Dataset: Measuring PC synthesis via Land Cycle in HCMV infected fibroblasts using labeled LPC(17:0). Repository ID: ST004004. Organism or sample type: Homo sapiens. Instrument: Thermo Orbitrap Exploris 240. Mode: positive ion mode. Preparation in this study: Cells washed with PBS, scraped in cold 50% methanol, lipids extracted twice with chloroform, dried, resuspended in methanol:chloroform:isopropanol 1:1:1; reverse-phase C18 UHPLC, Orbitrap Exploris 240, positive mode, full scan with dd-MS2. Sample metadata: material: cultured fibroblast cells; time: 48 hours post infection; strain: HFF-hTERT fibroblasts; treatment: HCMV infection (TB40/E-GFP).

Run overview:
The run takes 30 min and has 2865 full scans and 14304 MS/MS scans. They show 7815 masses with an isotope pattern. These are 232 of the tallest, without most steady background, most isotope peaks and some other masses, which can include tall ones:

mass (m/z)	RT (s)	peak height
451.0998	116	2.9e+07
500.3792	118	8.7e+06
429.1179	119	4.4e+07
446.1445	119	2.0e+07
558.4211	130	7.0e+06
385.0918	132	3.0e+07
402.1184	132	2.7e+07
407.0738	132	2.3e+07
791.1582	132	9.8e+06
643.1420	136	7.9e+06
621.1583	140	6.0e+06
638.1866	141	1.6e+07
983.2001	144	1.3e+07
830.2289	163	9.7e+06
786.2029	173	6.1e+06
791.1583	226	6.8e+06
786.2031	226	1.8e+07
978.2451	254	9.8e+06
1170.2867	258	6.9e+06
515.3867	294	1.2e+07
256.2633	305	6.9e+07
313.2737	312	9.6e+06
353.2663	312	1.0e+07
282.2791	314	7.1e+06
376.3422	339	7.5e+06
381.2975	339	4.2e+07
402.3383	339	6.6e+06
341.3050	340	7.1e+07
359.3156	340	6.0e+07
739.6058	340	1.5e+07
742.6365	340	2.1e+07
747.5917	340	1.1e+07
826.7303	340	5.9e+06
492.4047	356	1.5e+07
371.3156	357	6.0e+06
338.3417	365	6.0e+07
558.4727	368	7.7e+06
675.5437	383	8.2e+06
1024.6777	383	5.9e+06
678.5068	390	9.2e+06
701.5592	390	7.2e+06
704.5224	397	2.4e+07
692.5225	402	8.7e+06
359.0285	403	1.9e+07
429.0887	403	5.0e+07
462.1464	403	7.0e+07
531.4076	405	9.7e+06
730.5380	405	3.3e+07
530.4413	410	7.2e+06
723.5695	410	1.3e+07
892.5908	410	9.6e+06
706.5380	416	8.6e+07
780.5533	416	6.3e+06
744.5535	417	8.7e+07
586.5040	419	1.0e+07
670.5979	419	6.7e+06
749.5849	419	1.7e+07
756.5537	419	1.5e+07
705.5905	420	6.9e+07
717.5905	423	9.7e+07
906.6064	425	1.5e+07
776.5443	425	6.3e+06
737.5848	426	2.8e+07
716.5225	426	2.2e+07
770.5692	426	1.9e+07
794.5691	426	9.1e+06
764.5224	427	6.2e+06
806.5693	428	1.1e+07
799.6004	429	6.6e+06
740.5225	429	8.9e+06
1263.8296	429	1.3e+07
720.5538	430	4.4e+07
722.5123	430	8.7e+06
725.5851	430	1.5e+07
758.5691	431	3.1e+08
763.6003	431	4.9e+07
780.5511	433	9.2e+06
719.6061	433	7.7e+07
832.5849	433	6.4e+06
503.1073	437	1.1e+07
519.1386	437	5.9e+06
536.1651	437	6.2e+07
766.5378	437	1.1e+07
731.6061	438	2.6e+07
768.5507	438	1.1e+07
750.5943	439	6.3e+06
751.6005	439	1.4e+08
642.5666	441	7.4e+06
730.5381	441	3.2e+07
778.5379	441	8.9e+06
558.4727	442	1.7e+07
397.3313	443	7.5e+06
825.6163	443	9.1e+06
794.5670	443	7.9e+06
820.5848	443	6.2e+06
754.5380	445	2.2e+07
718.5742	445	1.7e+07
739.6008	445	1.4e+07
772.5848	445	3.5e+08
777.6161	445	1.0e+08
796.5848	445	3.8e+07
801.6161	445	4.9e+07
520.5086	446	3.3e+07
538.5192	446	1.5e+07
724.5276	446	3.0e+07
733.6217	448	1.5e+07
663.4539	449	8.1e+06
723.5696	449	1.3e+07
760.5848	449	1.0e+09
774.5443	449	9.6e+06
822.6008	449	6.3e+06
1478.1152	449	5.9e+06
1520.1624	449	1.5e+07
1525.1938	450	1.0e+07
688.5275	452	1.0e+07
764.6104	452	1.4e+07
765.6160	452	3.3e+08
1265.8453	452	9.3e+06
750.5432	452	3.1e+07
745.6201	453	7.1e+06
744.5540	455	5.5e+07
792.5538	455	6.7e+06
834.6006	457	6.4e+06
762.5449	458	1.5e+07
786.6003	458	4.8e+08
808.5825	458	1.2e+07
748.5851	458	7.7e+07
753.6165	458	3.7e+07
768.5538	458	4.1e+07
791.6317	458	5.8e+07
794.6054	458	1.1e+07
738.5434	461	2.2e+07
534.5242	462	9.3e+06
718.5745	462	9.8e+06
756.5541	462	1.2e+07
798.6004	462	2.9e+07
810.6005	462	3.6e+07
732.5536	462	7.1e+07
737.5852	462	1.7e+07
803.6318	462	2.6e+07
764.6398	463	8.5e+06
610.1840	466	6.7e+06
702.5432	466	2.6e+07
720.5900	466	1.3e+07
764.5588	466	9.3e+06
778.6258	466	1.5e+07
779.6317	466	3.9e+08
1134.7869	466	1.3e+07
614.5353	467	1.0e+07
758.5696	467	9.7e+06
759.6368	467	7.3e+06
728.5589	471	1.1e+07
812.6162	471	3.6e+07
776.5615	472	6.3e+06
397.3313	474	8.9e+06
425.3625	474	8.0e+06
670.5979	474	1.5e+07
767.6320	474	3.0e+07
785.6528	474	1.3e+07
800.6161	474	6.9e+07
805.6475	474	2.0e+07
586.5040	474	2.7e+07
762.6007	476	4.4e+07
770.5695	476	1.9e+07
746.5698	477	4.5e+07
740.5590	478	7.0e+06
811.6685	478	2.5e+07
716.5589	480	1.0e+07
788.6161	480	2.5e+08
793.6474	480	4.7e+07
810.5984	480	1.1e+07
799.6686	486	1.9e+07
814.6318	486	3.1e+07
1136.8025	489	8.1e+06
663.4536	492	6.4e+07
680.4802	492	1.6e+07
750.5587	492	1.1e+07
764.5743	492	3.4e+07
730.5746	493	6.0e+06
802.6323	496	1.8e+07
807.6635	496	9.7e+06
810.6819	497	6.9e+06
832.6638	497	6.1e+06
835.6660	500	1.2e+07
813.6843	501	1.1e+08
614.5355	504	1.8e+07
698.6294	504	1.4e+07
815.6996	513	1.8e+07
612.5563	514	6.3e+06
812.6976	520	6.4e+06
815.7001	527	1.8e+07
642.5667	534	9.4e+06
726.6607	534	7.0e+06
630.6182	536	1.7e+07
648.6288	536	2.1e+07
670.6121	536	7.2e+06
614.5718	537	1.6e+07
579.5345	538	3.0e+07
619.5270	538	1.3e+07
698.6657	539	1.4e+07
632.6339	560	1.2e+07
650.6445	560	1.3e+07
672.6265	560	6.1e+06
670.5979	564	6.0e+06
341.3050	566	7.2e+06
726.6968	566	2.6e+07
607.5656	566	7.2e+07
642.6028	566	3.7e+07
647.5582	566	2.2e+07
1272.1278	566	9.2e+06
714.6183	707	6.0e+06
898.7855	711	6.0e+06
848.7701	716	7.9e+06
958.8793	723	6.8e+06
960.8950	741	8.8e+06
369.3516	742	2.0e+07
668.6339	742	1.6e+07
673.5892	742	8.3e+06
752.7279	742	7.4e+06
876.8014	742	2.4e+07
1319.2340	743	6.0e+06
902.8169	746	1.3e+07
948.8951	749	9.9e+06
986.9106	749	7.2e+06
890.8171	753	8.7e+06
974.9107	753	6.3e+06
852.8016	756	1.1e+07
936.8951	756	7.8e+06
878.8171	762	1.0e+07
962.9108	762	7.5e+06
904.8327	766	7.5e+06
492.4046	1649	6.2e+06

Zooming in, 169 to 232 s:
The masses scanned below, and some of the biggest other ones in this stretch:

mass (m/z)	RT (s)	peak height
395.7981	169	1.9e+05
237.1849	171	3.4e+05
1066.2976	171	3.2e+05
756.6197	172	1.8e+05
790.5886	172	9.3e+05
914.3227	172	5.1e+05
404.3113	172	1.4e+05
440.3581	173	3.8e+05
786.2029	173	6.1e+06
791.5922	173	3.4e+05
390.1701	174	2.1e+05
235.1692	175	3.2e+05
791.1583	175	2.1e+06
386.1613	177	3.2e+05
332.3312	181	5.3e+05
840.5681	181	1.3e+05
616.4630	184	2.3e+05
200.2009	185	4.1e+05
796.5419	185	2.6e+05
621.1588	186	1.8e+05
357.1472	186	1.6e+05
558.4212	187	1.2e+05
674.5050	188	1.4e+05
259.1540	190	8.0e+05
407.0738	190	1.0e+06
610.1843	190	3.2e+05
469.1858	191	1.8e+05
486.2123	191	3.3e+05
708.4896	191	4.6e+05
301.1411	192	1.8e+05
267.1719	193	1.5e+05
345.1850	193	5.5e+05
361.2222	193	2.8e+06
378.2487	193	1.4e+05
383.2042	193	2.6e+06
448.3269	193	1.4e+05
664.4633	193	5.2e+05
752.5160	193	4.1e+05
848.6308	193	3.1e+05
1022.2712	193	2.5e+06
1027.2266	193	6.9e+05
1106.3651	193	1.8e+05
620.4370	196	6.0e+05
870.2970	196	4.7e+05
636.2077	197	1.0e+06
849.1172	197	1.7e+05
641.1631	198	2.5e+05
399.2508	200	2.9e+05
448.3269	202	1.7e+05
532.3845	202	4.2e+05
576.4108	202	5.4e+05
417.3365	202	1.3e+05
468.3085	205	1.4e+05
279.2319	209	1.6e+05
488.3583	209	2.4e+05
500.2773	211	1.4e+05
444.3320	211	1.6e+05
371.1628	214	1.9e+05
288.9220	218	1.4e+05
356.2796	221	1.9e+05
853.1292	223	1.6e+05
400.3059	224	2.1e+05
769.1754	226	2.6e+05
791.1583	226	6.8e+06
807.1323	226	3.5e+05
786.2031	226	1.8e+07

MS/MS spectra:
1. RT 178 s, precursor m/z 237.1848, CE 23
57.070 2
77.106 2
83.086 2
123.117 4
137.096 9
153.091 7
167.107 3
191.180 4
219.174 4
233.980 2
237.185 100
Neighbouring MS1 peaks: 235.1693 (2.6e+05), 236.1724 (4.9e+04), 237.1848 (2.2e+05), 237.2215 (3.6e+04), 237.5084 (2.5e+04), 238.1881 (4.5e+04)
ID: Fragment formulas: 219.174 C15H23O+, 191.180 C14H23+, 167.107 C10H15O2+, 153.091 C9H13O2+, 137.096 C9H13O+, 123.117 C9H15+. The ion is C15H25O2+.

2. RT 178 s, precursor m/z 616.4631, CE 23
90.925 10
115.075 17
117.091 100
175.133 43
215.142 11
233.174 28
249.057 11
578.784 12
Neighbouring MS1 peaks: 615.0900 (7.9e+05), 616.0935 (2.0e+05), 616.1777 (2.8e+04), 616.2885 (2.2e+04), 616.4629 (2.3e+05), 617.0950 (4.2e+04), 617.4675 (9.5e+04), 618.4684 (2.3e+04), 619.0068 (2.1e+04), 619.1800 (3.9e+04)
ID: Fragments: 175.133 C9H19O3+, 117.091 C6H13O2+. [M+NH4]+ of C30H62O11: PPG (10), CC(O)COC(C)COC(C)COC(C)COC(C)COC(C)COC(C)COC(C)COC(C)COC(C)CO, or an isomer much like it. Likely class: Organooxygen compounds.
Structure candidates for C30H62O11 [M+NH4]+, most likely first: PPG (10), CC(O)COC(C)COC(C)COC(C)COC(C)COC(C)COC(C)COC(C)COC(C)COC(C)CO, p=0.46; CC(O)COC(C)COC(C)COC(C)COC(C)COCC(C)OCC(C)OCC(C)OCC(C)OCC(C)O, p=0.10; not listed, p=0.44

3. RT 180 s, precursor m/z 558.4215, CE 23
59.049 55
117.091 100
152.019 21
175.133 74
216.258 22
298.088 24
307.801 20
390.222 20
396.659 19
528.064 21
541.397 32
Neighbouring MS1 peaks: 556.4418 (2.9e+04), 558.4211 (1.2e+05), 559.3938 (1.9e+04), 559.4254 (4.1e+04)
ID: The ion is C27H60NO10+.

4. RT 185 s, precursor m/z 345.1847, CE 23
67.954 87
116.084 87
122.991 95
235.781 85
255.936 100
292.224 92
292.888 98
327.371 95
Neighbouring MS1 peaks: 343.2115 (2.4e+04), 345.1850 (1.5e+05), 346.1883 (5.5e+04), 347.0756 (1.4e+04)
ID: Ion formula probably C24H25O2+. A better scan would help confirm this. Much of the strong signal is not assigned to this ion.

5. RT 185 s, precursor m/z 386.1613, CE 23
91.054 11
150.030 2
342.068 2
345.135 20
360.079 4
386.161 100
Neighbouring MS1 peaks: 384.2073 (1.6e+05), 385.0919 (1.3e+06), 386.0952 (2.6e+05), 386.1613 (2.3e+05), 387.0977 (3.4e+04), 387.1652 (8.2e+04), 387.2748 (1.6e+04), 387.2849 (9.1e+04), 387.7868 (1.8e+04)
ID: Assigned product ions: 345.135 C20H17N4O2+, 150.030 C6H4N3O2+, 91.054 C7H7+. Ion formula probably C22H20N5O2+. The spectrum may be mixed.

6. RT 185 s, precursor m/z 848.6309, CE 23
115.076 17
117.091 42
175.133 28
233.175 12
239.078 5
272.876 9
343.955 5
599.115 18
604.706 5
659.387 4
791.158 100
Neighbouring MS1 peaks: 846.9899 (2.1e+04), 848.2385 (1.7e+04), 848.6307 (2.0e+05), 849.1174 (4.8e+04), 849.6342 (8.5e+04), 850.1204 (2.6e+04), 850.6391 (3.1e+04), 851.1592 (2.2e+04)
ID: Ion formula probably C42H90NO15+. Much of the strong signal is not assigned to this ion.

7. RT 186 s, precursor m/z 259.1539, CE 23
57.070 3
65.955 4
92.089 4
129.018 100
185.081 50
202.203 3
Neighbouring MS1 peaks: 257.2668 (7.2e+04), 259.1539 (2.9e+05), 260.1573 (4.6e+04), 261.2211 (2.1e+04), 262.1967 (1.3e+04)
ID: Ion C13H23O5+, likely [M+H]+ of C13H22O5; structure open. Likely class: Keto acids and derivatives.
Structure candidates for C13H22O5 [M+H]+, most likely first: bis(2-methylpropyl) 3-oxopentanedioate, CC(C)COC(=O)CC(=O)CC(=O)OCC(C)C, p=0.06; dibutyl 3-oxopentanedioate, CCCCOC(=O)CC(=O)CC(=O)OCCCC, p=0.06; dibutyl 2-acetylpropanedioate, CCCCOC(=O)C(C(C)=O)C(=O)OCCCC, p=0.06; bis(2-methylpropyl) 2-acetylpropanedioate, CC(=O)C(C(=O)OCC(C)C)C(=O)OCC(C)C, p=0.05; not listed, p=0.77

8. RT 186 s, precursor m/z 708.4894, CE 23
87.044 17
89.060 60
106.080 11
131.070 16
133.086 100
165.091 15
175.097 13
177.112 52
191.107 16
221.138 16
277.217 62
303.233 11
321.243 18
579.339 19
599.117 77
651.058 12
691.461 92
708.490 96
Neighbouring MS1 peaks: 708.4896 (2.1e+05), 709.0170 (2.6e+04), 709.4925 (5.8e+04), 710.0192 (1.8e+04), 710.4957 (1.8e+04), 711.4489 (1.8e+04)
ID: Ion C36H70NO12+, likely [M+NH4]+ of C36H66O12; structure open. A better scan would help confirm this.
Structure candidates for C36H66O12 [M+NH4]+, most likely first: CCCCCCCCc1ccc(OCCOCCOCCOCCOCCOCCOCCOCCOCCOCCOCCO)cc1, p=0.34; Octoxynol-11, CC(C)(C)CC(C)(C)c1ccc(OCCOCCOCCOCCOCCOCCOCCOCCOCCOCCOCCO)cc1, p=0.29; not listed, p=0.37

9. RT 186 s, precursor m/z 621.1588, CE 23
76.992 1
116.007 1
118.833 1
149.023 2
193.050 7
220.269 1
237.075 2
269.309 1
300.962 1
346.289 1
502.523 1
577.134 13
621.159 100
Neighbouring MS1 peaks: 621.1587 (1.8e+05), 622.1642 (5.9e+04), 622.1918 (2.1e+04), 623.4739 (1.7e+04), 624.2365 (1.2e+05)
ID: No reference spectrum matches. Formula candidates: C32H29O13+, score 0.14.

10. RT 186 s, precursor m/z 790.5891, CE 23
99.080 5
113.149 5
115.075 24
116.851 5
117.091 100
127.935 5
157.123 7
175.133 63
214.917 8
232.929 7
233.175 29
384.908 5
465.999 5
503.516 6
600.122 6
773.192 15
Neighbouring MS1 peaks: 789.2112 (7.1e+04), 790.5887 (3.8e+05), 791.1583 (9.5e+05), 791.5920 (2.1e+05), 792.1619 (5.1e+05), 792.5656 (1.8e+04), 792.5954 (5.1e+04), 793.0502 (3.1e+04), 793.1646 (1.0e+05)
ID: Assigned product ions: 233.175 C12H25O4+, 175.133 C9H19O3+, 117.091 C6H13O2+. Likely CC(O)COC(C)COC(C)COC(C)COC(C)COC(C)COC(C)COC(C)COC(C)COC(C)COC(C)COC(C)COC(C)CO (C39H80O14, [M+NH4]+). Likely class: Organooxygen compounds. The spectrum may be mixed.
Structure candidates for C39H80O14 [M+NH4]+, most likely first: CC(O)COC(C)COC(C)COC(C)COC(C)COC(C)COC(C)COC(C)COC(C)COC(C)COC(C)COC(C)COC(C)CO, p=0.73; not listed, p=0.27

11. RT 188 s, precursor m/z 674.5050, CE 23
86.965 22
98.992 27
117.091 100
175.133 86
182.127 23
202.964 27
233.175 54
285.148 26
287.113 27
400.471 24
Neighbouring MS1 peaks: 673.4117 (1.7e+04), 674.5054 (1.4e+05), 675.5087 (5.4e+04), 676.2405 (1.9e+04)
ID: [M+NH4]+ of C33H68O12; best candidate, uncertain: PPG (11), CC(O)COC(C)COC(C)COC(C)COC(C)COC(C)COC(C)COC(C)COC(C)COC(C)COC(C)CO. Likely class: Organooxygen compounds. A better scan would help confirm this.
Structure candidates for C33H68O12 [M+NH4]+, most likely first: PPG (11), CC(O)COC(C)COC(C)COC(C)COC(C)COC(C)COC(C)COC(C)COC(C)COC(C)COC(C)CO, p=0.66; not listed, p=0.34

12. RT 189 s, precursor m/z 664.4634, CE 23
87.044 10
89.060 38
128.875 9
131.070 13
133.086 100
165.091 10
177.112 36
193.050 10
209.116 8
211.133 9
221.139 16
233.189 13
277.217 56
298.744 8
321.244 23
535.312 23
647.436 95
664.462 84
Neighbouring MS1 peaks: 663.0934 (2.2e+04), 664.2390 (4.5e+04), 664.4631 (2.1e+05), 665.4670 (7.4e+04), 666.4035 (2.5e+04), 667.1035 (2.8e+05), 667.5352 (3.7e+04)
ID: Assigned product ions: 647.436 C34H63O11+, 535.312 C26H47O11+, 277.217 C18H29O2+, 177.112 C8H17O4+, 133.086 C6H13O3+, 89.060 C4H9O2+. [M+NH4]+ of C34H62O11; best candidate, uncertain: Oxtoxynol-10, CC(C)(C)CC(C)(C)c1ccc(OCCOCCOCCOCCOCCOCCOCCOCCOCCOCCO)cc1. Likely class: Benzene and substituted derivatives.
Structure candidates for C34H62O11 [M+NH4]+, most likely first: Oxtoxynol-10, CC(C)(C)CC(C)(C)c1ccc(OCCOCCOCCOCCOCCOCCOCCOCCOCCOCCO)cc1, p=0.60; CCCCCCCCc1ccc(OCCOCCOCCOCCOCCOCCOCCOCCOCCOCCO)cc1, p=0.06; CCCCCC(C)(C)c1ccc(OCCOCCOCCOCCOCCOCCOCCOCCOCCOCCO)cc1, p=0.04; CC(C)(C)c1ccc(OCCOCCOCCOCCOCCOCCOCCOCCOCCOCCO)c(C(C)(C)C)c1, p=0.03; not listed, p=0.27

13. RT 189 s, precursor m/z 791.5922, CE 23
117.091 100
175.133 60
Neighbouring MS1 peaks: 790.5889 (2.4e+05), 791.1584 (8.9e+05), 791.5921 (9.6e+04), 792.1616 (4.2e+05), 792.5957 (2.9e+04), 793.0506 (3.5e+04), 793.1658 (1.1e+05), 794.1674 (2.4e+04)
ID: [M+NH4]+ of C39H80O14; best candidate, uncertain: CC(O)COC(C)COC(C)COC(C)COC(C)COC(C)COC(C)COC(C)COC(C)COC(C)COC(C)COC(C)COC(C)CO. What was isolated is the M+1 isotope of that ion. The spectrum may be mixed.

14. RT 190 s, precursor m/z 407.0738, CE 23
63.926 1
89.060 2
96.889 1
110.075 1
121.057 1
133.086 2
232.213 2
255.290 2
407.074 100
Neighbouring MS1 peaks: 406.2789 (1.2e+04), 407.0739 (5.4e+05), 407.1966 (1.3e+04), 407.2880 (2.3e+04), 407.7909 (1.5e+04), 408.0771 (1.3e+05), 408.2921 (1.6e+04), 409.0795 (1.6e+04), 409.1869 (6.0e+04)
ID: Ion formula probably C20H16NaO8+. This ion alone may not settle the call.

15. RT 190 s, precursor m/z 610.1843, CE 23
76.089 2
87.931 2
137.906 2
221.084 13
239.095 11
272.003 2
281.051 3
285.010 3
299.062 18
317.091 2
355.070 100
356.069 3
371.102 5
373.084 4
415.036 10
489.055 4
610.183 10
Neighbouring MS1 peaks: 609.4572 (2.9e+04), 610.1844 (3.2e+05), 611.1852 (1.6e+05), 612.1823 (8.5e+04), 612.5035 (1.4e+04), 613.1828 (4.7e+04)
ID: Likely siloxane background ion.

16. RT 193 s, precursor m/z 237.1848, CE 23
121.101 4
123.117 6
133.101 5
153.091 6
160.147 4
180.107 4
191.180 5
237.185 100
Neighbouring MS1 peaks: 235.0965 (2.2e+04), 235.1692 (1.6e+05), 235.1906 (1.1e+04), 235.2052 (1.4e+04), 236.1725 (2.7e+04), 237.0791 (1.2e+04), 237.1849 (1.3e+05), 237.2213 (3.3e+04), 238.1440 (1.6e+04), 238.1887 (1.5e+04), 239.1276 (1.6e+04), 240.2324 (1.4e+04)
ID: Fragment formulas: 191.180 C14H23+, 153.091 C9H13O2+, 133.101 C10H13+, 123.117 C9H15+, 121.101 C9H13+. The ion is C15H25O2+.
Structure candidates for C15H24O2 [M+H]+, most likely first: Latia luciferin, CC(=COC=O)CCC1=C(C)CCCC1(C)C, p=0.20; not listed, p=0.80

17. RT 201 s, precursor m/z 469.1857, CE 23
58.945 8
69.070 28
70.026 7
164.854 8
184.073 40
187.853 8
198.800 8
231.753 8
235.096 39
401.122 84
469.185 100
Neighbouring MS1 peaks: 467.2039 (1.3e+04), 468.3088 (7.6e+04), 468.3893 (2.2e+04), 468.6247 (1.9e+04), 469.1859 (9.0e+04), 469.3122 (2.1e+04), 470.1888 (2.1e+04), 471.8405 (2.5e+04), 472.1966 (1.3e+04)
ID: Fragment formulas: 401.122 C21H21O8+, 235.096 C13H15O4+, 69.070 C5H9+. Ion C26H29O8+; neutral C26H28O8, RDBE 13; structure open.

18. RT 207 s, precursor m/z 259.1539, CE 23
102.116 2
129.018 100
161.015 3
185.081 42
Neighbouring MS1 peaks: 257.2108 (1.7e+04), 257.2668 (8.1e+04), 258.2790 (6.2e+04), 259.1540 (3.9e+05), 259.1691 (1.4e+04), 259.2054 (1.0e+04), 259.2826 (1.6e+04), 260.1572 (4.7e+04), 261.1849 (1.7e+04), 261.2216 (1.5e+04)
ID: Peaks explained: 185.081 C9H13O4+, 129.018 C5H5O4+. Ion formula probably C13H23O5+.

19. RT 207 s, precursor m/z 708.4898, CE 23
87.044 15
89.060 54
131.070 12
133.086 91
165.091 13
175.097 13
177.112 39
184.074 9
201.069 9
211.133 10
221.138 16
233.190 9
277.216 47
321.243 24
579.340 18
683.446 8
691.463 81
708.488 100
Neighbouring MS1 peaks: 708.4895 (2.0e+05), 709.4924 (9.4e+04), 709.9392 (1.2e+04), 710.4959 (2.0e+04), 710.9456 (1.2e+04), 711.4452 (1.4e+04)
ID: Ion C36H70NO12+, likely [M+NH4]+ of C36H66O12; structure open.
Structure candidates for C36H66O12 [M+NH4]+, most likely first: Octoxynol-11, CC(C)(C)CC(C)(C)c1ccc(OCCOCCOCCOCCOCCOCCOCCOCCOCCOCCOCCO)cc1, p=0.51; CCCCCCCCc1ccc(OCCOCCOCCOCCOCCOCCOCCOCCOCCOCCOCCO)cc1, p=0.11; not listed, p=0.38

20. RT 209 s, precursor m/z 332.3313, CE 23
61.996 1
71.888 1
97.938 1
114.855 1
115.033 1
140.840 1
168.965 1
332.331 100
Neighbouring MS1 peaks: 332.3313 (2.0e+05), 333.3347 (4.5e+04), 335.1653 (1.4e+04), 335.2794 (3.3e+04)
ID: The ion is C23H42N+. A better scan would help confirm this.

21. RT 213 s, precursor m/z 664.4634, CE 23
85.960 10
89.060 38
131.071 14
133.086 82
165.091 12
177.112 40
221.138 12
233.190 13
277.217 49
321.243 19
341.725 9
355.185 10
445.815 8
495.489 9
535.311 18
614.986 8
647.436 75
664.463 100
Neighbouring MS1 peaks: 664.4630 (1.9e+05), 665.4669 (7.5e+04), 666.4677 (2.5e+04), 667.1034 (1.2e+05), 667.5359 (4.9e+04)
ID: Peaks explained: 647.436 C34H63O11+, 277.217 C18H29O2+, 177.112 C8H17O4+, 133.086 C6H13O3+. [M+NH4]+ of C34H62O11; best candidate, uncertain: Oxtoxynol-10, CC(C)(C)CC(C)(C)c1ccc(OCCOCCOCCOCCOCCOCCOCCOCCOCCOCCO)cc1.
Structure candidates for C34H62O11 [M+NH4]+, most likely first: Oxtoxynol-10, CC(C)(C)CC(C)(C)c1ccc(OCCOCCOCCOCCOCCOCCOCCOCCOCCOCCO)cc1, p=0.59; CCCCCCCCc1ccc(OCCOCCOCCOCCOCCOCCOCCOCCOCCOCCO)cc1, p=0.06; CCCCCC(C)(C)c1ccc(OCCOCCOCCOCCOCCOCCOCCOCCOCCOCCO)cc1, p=0.04; CC(C)(C)c1ccc(OCCOCCOCCOCCOCCOCCOCCOCCOCCOCCO)c(C(C)(C)C)c1, p=0.03; not listed, p=0.28

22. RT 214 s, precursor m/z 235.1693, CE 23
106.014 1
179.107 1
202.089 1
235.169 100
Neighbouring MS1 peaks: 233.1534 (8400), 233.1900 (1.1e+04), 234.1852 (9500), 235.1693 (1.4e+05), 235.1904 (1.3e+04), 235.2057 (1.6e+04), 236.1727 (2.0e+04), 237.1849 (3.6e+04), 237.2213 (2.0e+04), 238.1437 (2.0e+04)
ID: Ion formula probably C15H23O2+. A better scan would help confirm this.

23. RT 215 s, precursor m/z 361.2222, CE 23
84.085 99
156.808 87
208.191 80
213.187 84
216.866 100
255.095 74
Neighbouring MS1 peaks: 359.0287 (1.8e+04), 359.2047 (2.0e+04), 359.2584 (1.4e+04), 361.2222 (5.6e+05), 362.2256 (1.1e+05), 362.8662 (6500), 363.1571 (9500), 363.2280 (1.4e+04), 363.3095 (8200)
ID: Ion formula probably C18H33O7+. This ion alone may not settle the call. Much of the strong signal is not assigned to this ion.

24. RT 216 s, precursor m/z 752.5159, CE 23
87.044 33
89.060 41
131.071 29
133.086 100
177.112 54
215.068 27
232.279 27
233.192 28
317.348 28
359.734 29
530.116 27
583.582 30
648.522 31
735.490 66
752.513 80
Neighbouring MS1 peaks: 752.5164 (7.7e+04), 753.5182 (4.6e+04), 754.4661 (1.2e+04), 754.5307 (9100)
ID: [M+NH4]+ of C38H70O13; best candidate, uncertain: CC(C)(C)CC(C)(C)c1ccc(OCCOCCOCCOCCOCCOCCOCCOCCOCCOCCOCCOCCO)cc1. Likely class: Benzene and substituted derivatives. A better scan would help confirm this.
Structure candidates for C38H70O13 [M+NH4]+, most likely first: CC(C)(C)CC(C)(C)c1ccc(OCCOCCOCCOCCOCCOCCOCCOCCOCCOCCOCCOCCO)cc1, p=0.61; CCCCCCCCc1ccc(OCCOCCOCCOCCOCCOCCOCCOCCOCCOCCOCCOCCO)cc1, p=0.03; not listed, p=0.36

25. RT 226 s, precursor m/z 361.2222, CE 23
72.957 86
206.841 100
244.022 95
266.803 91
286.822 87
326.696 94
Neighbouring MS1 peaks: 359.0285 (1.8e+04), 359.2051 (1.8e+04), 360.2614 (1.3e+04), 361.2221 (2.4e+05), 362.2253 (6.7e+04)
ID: Ion formula probably C18H33O7+. A better scan would help confirm this. Much of the strong signal is not assigned to this ion.

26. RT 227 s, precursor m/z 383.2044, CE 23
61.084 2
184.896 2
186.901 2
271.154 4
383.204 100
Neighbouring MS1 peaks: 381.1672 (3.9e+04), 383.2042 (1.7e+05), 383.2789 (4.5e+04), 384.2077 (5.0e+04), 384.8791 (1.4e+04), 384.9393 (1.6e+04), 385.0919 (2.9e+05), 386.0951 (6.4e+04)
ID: Ion formula probably C18H32NaO7+. A better scan would help confirm this.

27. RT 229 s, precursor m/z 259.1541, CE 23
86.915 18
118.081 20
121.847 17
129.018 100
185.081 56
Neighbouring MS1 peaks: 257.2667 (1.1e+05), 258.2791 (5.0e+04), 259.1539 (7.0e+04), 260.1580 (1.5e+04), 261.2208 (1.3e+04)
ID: Ion C13H23O5+, likely [M+H]+ of C13H22O5; structure open. A better scan would help confirm this.
Structure candidates for C13H22O5 [M+H]+, most likely first: dibutyl 3-oxopentanedioate, CCCCOC(=O)CC(=O)CC(=O)OCCCC, p=0.07; dibutyl 2-acetylpropanedioate, CCCCOC(=O)C(C(C)=O)C(=O)OCCCC, p=0.04; not listed, p=0.89

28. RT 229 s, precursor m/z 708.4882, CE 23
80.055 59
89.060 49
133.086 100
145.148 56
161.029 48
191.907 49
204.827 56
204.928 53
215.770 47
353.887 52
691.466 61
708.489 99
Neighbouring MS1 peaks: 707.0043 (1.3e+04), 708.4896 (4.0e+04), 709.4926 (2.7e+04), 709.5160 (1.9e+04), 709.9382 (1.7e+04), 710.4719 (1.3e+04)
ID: Ion formula probably C36H70NO12+. This spectrum alone may not be enough to confirm it. Much of the strong signal is not assigned to this ion.

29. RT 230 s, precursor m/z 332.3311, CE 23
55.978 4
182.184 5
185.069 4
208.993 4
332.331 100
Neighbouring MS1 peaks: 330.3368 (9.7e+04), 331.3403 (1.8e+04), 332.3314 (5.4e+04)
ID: Ion formula probably C23H42N+.

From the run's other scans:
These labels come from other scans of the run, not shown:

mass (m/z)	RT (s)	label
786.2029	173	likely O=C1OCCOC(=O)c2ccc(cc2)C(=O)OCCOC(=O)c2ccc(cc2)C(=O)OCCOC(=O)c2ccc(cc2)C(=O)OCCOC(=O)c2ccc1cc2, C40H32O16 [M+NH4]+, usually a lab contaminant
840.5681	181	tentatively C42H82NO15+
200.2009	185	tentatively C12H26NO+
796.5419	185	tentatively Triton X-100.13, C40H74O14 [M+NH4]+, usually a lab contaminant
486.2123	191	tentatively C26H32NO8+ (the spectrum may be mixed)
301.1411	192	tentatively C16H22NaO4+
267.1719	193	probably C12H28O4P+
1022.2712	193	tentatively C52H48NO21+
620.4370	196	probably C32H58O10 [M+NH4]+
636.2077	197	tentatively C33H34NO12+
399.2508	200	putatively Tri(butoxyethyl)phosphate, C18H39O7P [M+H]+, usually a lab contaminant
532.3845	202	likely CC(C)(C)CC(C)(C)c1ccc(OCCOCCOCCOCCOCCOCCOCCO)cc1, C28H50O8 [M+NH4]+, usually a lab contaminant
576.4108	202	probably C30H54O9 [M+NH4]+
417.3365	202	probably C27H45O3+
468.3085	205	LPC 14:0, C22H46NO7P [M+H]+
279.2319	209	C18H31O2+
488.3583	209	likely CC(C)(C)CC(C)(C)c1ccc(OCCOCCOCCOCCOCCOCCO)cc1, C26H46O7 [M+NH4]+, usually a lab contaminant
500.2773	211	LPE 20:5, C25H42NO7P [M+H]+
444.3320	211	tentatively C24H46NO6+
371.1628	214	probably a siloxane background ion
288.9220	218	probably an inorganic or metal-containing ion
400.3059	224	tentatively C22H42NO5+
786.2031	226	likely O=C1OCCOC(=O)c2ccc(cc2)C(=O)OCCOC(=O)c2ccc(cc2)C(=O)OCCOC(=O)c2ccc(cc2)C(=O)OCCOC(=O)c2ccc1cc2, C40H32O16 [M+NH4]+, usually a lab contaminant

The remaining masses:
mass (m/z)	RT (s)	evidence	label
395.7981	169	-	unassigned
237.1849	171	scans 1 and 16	C15H25O2+
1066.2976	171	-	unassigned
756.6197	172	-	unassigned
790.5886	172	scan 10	likely CC(O)COC(C)COC(C)COC(C)COC(C)COC(C)COC(C)COC(C)COC(C)COC(C)COC(C)COC(C)COC(C)CO, C39H80O14 [M+NH4]+ (the spectrum may be mixed), usually a lab contaminant
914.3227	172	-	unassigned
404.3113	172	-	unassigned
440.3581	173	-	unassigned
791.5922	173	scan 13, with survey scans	probably an isotope peak of 790.5886
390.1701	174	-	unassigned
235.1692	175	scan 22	tentatively C15H23O2+
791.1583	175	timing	probably [M+Na]+ of the molecule that gives 786.2029 (C40H32O16), usually a lab contaminant
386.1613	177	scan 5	tentatively C22H20N5O2+ (the spectrum may be mixed)
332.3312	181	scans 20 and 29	probably C23H42N+
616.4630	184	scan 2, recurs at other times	PPG (10) or an isomer, C30H62O11 [M+NH4]+, usually a lab contaminant (perhaps background, or a peak's tail)
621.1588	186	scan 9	unassigned
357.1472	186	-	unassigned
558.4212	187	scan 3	C27H60NO10+
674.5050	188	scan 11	tentatively PPG (11), C33H68O12 [M+NH4]+, usually a lab contaminant
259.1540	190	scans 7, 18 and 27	probably C13H22O5 [M+H]+
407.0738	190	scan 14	tentatively C20H16NaO8+
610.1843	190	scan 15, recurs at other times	probably a siloxane background ion (perhaps background, or a peak's tail)
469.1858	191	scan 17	C26H29O8+
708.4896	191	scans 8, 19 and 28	probably C36H66O12 [M+NH4]+
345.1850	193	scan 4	tentatively C24H25O2+ (the spectrum may be mixed)
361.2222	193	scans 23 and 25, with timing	probably [M+H]+ of the molecule that gives 383.2042 (tentatively C18H32O7)
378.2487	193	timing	probably [M+NH4]+ of the molecule that gives 383.2042 (tentatively C18H32O7)
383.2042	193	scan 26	tentatively C18H32NaO7+, which with 361.2222 and 378.2487 fits [M+Na]+ of C18H32O7
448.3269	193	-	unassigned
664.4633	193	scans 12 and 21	tentatively Oxtoxynol-10, C34H62O11 [M+NH4]+, usually a lab contaminant
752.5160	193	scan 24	tentatively CC(C)(C)CC(C)(C)c1ccc(OCCOCCOCCOCCOCCOCCOCCOCCOCCOCCOCCOCCO)cc1, C38H70O13 [M+NH4]+, usually a lab contaminant
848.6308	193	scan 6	tentatively C42H90NO15+ (the spectrum may be mixed)
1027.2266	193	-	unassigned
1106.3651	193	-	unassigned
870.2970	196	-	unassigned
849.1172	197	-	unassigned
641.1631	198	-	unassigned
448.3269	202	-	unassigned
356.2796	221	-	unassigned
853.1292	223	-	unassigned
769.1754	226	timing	probably [M+H]+ of the molecule that gives 786.2031 (C40H32O16), usually a lab contaminant
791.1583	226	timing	probably [M+Na]+ of the molecule that gives 786.2031 (C40H32O16), usually a lab contaminant
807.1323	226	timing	probably [M+K]+ of the molecule that gives 786.2031 (C40H32O16), usually a lab contaminant

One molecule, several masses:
- At 173 s, 2 masses probably come from one molecule, likely O=C1OCCOC(=O)c2ccc(cc2)C(=O)OCCOC(=O)c2ccc(cc2)C(=O)OCCOC(=O)c2ccc(cc2)C(=O)OCCOC(=O)c2ccc1cc2 (C40H32O16), usually a lab contaminant: 786.2029 [M+NH4]+ and 791.1583 [M+Na]+.
- At 193 s, 3 masses probably come from one molecule, C18H32O7: 383.2042 [M+Na]+, 361.2222 [M+H]+ and 378.2487 [M+NH4]+.
- At 226 s, 4 masses probably come from one molecule, likely O=C1OCCOC(=O)c2ccc(cc2)C(=O)OCCOC(=O)c2ccc(cc2)C(=O)OCCOC(=O)c2ccc(cc2)C(=O)OCCOC(=O)c2ccc1cc2 (C40H32O16), usually a lab contaminant: 786.2031 [M+NH4]+, 769.1754 [M+H]+, 791.1583 [M+Na]+ and 807.1323 [M+K]+.